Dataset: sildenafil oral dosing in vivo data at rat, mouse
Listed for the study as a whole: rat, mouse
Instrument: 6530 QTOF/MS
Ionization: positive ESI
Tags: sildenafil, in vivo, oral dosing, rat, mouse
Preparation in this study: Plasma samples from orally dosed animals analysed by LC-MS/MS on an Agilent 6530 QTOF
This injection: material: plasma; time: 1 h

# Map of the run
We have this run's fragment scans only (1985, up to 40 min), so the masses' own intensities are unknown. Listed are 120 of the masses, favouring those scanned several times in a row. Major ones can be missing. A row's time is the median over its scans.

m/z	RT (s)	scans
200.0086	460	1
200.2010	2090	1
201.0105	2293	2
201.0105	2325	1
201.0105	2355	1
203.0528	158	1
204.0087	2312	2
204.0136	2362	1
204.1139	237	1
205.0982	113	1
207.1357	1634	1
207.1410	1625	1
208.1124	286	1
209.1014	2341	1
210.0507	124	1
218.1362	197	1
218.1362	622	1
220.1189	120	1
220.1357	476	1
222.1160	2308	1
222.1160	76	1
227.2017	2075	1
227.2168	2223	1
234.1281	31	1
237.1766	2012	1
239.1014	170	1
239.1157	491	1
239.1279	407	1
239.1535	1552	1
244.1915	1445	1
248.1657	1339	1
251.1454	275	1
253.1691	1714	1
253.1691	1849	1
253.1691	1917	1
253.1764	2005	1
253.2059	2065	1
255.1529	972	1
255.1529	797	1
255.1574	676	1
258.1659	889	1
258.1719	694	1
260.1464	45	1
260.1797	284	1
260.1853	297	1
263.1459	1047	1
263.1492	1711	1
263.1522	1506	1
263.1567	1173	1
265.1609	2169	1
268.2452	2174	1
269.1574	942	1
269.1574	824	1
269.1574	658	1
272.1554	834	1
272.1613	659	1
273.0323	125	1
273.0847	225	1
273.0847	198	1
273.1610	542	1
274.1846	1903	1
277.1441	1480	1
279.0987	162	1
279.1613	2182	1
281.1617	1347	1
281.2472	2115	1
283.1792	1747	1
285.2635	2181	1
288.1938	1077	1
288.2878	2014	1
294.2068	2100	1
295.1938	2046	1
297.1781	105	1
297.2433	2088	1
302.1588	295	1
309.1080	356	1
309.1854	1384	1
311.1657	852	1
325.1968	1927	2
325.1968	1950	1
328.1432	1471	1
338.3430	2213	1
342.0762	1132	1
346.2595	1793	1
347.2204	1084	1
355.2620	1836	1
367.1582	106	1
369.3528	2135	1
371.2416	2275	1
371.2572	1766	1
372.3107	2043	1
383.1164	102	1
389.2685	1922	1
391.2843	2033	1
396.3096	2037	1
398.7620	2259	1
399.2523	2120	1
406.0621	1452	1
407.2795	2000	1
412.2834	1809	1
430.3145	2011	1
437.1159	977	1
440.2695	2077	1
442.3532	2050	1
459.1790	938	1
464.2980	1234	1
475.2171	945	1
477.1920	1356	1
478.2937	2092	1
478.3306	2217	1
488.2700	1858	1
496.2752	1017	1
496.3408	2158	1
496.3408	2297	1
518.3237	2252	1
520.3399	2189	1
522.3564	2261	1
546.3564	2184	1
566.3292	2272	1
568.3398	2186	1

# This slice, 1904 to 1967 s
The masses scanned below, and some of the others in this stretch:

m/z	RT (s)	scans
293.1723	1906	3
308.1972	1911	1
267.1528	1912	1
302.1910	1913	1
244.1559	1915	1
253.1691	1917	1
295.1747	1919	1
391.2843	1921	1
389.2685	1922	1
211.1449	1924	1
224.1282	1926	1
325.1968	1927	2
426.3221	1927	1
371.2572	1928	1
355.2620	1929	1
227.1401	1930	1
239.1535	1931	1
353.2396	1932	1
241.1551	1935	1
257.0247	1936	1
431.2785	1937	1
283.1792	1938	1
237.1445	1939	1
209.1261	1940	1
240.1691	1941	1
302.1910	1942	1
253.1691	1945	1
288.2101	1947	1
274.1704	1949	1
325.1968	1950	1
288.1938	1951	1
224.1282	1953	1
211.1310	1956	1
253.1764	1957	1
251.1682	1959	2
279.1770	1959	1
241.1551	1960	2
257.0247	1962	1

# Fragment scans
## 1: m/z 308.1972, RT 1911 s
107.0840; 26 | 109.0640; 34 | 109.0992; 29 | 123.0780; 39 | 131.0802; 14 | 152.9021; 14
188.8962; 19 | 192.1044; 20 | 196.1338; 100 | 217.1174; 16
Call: Tentative composition C16H26N3O3+.

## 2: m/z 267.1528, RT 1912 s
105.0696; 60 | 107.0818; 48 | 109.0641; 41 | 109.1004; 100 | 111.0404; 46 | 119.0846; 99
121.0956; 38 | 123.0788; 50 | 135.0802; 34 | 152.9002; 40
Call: Precursor loses C6H10O4 to 121.0956. Fragments with one fitting formula: 135.0802 C9H11O+, 105.0696 C8H9+.

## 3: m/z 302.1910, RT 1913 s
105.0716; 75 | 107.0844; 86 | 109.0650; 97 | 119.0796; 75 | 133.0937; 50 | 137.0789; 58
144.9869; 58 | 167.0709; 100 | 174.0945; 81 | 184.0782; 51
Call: Fragments with one fitting formula: 109.0650 C7H9O+.

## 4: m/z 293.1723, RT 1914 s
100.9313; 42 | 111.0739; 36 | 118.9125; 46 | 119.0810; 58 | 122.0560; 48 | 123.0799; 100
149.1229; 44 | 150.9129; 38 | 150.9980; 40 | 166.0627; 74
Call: No confident match or formula.

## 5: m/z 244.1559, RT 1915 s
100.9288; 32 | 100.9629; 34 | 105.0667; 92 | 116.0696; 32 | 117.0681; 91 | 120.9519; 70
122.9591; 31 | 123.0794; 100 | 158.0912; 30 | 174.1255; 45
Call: Unassigned.

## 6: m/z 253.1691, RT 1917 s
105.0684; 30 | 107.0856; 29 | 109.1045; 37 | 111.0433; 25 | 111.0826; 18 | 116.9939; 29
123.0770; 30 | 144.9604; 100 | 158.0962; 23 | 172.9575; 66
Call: Fragments with one fitting formula: 158.0962 C11H12N+, 107.0856 C8H11+.

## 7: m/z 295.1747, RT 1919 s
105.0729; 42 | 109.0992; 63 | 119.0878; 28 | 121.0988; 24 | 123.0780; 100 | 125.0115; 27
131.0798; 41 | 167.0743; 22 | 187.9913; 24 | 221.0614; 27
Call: Not annotated.

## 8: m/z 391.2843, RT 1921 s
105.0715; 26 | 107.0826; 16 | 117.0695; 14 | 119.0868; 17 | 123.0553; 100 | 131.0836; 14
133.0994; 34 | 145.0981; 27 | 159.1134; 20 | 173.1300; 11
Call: Composition C24H39O4+; not identified further. A better scan would help confirm this. Much of the strong signal is not assigned to this ion.

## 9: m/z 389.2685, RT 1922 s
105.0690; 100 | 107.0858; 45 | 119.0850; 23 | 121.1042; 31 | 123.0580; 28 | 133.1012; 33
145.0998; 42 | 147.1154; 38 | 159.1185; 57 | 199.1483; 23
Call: Tentative composition C24H37O4+. This ion alone may not settle the call.

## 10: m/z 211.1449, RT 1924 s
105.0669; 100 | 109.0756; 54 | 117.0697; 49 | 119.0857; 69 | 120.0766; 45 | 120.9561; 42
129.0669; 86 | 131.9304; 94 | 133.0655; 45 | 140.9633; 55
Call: Fragments with one fitting formula: 119.0857 C9H11+, 117.0697 C9H9+, 109.0756 C6H9N2+.

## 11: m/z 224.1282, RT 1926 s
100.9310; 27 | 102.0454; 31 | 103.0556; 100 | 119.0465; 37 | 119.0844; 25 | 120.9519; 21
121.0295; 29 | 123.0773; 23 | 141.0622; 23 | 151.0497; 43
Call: Tentative composition C12H18NO3+. A better scan would help confirm this. Much of the strong signal is not assigned to this ion.

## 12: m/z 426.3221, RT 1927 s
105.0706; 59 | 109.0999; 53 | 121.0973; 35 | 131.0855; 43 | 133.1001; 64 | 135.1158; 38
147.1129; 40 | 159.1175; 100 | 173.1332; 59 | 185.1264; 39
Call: Composition C24H44NO5+; not identified further.

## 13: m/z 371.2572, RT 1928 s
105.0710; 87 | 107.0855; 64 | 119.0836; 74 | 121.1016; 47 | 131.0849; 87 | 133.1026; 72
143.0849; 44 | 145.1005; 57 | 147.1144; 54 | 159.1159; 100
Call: Tentative composition C24H35O3+. A better scan would help confirm this.

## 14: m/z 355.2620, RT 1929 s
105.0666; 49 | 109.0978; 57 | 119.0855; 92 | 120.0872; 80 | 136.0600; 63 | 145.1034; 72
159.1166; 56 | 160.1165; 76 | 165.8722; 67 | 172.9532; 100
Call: Fragments with one fitting formula: 159.1166 C12H15+, 119.0855 C9H11+.

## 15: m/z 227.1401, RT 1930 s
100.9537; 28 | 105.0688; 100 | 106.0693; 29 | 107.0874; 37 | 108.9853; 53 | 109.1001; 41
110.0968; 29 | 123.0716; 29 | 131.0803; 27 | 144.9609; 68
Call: Fragments with one fitting formula: 110.0968 C7H12N+.

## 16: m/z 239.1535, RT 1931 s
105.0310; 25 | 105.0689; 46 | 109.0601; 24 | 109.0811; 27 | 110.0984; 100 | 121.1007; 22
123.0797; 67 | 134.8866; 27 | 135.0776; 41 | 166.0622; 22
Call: Unassigned.

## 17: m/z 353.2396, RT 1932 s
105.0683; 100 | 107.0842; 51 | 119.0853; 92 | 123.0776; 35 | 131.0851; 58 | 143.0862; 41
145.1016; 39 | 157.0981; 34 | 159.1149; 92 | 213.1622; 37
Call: Fragments with one fitting formula: 145.1016 C11H13+, 119.0853 C9H11+.

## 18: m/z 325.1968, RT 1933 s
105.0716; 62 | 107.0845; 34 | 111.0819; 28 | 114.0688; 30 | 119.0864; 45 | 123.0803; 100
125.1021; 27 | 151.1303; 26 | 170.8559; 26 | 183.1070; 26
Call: No annotation.

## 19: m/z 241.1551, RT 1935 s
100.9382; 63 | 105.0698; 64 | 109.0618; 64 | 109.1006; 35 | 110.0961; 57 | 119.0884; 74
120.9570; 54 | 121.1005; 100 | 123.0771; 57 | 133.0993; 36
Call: Composition C12H21N2O3+; not identified further. Much of the strong signal is not assigned to this ion.

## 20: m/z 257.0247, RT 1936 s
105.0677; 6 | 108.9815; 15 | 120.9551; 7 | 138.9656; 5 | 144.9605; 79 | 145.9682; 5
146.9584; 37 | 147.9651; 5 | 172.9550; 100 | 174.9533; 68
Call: Reads as inorganic or metal-containing ion. Confidence 0.80.

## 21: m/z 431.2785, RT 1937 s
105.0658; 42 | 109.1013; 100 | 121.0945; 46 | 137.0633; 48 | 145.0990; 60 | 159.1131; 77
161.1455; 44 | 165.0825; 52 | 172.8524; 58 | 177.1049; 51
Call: Fragments with one fitting formula: 159.1131 C7H15N2O2+, 109.1013 C8H13+, 105.0658 C3H9N2O2+.

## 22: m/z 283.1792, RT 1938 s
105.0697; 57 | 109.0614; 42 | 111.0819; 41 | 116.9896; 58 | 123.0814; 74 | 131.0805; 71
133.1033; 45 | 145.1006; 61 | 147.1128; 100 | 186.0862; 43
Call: Fragments with one fitting formula: 147.1128 C6H15N2O2+, 105.0697 C8H9+.

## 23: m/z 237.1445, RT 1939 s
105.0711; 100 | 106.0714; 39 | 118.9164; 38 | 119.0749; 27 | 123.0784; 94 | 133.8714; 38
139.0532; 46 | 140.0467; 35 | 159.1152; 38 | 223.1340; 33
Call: Unknown.

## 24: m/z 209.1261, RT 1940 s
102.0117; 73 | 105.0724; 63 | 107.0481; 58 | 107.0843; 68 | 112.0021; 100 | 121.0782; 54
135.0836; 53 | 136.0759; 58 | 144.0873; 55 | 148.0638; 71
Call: Not annotated.

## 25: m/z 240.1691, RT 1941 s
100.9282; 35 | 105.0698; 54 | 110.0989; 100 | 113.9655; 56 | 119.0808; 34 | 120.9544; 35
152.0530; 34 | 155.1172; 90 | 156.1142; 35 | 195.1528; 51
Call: Fragments with one fitting formula: 105.0698 C8H9+.

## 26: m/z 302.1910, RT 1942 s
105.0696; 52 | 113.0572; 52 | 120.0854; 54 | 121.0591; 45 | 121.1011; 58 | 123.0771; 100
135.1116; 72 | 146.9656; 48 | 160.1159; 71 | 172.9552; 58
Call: Fragments with one fitting formula: 121.1011 C9H13+, 105.0696 C8H9+.

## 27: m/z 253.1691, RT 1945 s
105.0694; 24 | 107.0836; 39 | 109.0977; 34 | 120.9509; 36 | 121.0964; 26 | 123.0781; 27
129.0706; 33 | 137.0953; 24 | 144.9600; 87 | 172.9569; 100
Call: No annotation.

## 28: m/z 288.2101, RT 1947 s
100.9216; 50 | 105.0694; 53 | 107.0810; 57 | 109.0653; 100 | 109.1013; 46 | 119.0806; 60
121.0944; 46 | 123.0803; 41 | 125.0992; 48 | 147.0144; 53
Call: Fragments with one fitting formula: 109.1013 C8H13+.

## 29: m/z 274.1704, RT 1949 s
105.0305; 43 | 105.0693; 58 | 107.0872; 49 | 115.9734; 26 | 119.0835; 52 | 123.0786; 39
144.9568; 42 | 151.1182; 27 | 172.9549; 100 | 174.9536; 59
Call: No confident match or formula.

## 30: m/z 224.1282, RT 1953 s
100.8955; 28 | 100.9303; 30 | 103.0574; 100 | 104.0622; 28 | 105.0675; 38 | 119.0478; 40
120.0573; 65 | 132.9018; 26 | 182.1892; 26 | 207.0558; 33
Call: Tentative composition C12H18NO3+. Much of the strong signal is not assigned to this ion.

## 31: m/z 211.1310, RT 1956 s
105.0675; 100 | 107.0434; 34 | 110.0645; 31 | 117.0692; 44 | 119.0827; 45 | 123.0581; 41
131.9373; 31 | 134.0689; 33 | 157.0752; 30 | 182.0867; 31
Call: Tentative composition C10H20NaO3+. Much of the strong signal is not assigned to this ion.

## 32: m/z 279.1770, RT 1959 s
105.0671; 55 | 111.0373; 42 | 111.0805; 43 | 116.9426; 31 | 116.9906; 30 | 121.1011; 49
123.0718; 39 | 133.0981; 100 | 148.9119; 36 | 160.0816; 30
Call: Fragments with one fitting formula: 121.1011 C9H13+, 111.0805 C7H11O+.

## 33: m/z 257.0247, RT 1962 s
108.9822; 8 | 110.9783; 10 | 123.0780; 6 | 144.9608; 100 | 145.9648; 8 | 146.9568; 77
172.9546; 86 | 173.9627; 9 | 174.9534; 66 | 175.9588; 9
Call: Reads as inorganic or metal-containing ion. Confidence 0.80.

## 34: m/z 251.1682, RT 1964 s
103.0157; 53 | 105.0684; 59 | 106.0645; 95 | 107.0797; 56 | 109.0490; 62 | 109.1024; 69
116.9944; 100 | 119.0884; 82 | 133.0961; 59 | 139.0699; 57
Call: Unassigned.

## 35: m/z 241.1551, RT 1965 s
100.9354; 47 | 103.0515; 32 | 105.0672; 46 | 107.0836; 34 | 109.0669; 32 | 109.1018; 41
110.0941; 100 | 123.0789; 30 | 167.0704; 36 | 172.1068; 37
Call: Tentative composition C12H21N2O3+. Much of the strong signal is not assigned to this ion.

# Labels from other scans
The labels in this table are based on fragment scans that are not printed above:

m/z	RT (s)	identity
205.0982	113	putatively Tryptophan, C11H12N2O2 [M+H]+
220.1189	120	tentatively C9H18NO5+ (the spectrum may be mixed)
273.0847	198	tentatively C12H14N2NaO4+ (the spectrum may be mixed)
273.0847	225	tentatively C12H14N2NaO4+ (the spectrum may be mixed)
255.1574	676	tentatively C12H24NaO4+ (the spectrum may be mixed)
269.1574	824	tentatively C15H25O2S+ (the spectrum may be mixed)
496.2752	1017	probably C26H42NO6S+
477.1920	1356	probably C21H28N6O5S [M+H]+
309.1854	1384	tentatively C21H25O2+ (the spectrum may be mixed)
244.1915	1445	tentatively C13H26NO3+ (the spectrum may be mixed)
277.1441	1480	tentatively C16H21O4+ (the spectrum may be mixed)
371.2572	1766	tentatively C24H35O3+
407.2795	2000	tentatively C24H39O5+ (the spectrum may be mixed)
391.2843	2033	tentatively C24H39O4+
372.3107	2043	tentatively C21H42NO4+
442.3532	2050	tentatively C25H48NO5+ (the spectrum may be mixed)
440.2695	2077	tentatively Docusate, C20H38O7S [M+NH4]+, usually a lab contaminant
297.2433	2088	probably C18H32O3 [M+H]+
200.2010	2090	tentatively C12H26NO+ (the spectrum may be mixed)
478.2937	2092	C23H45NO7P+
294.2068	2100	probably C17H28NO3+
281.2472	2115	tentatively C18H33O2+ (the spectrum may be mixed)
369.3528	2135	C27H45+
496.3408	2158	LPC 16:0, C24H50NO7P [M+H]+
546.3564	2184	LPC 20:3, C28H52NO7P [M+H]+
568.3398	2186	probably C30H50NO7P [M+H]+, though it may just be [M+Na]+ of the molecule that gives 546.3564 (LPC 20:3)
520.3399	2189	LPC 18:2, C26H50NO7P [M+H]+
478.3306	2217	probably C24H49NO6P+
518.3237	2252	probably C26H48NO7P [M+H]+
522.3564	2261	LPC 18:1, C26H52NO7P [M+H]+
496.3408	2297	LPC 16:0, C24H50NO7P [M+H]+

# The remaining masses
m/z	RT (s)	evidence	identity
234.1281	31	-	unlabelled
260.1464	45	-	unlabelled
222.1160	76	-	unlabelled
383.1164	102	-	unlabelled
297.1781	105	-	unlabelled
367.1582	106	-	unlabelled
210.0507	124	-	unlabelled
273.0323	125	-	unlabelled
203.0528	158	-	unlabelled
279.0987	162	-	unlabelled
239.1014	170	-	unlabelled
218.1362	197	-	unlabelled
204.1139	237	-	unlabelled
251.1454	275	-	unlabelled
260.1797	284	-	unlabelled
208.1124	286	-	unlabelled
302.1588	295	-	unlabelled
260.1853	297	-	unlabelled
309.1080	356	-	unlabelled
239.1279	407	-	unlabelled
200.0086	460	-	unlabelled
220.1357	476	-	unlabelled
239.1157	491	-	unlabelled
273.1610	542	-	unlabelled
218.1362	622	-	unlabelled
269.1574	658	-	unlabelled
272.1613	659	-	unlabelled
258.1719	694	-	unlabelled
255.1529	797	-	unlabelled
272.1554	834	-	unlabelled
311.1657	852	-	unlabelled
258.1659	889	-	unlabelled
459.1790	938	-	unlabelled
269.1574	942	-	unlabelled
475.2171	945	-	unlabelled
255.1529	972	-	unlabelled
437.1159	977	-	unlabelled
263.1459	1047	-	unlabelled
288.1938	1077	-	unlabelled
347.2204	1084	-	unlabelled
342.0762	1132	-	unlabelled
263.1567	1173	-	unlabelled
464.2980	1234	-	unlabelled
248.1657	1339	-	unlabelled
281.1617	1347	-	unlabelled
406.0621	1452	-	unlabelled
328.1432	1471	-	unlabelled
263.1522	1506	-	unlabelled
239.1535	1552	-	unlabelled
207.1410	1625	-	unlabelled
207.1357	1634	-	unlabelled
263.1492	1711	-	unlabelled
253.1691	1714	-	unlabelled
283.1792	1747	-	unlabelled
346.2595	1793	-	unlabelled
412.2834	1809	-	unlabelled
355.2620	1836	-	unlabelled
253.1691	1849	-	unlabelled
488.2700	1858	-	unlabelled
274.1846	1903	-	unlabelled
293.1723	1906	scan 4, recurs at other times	unlabelled (perhaps background, or a peak's tail)
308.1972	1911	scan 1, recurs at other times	tentatively C16H26N3O3+ (perhaps background, or a peak's tail)
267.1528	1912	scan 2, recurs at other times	unlabelled (perhaps background, or a peak's tail)
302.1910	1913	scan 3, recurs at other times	unlabelled (perhaps background, or a peak's tail)
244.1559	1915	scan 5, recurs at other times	unlabelled (perhaps background, or a peak's tail)
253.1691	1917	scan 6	unlabelled
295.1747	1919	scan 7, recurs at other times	unlabelled (perhaps background, or a peak's tail)
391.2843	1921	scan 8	probably C24H39O4+ (the spectrum may be mixed)
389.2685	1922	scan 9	tentatively C24H37O4+
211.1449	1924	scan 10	unlabelled
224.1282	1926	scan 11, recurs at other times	tentatively C12H18NO3+ (the spectrum may be mixed) (perhaps background, or a peak's tail)
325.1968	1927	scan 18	unlabelled
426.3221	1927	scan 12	probably C24H44NO5+
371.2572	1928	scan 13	tentatively C24H35O3+
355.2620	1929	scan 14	unlabelled
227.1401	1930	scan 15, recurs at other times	unlabelled (perhaps background, or a peak's tail)
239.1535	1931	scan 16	unlabelled
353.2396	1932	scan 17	unlabelled
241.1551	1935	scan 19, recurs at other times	probably C12H21N2O3+ (the spectrum may be mixed) (perhaps background, or a peak's tail)
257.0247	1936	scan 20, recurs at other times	probably an inorganic or metal-containing ion (perhaps background, or a peak's tail)
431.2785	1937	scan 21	unlabelled
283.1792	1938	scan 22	unlabelled
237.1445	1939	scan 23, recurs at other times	unlabelled (perhaps background, or a peak's tail)
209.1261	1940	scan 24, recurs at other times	unlabelled (perhaps background, or a peak's tail)
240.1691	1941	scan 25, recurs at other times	unlabelled (perhaps background, or a peak's tail)
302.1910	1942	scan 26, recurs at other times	unlabelled (perhaps background, or a peak's tail)
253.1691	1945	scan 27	unlabelled
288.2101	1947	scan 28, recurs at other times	unlabelled (perhaps background, or a peak's tail)
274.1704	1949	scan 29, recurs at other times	unlabelled (perhaps background, or a peak's tail)
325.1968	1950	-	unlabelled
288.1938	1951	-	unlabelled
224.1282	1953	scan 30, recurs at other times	tentatively C12H18NO3+ (the spectrum may be mixed) (perhaps background, or a peak's tail)
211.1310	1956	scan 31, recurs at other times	tentatively C10H20NaO3+ (the spectrum may be mixed) (perhaps background, or a peak's tail)
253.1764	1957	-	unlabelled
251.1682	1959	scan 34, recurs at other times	unlabelled (perhaps background, or a peak's tail)
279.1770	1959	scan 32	unlabelled
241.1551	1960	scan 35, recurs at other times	tentatively C12H21N2O3+ (the spectrum may be mixed) (perhaps background, or a peak's tail)
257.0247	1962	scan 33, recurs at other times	probably an inorganic or metal-containing ion (perhaps background, or a peak's tail)
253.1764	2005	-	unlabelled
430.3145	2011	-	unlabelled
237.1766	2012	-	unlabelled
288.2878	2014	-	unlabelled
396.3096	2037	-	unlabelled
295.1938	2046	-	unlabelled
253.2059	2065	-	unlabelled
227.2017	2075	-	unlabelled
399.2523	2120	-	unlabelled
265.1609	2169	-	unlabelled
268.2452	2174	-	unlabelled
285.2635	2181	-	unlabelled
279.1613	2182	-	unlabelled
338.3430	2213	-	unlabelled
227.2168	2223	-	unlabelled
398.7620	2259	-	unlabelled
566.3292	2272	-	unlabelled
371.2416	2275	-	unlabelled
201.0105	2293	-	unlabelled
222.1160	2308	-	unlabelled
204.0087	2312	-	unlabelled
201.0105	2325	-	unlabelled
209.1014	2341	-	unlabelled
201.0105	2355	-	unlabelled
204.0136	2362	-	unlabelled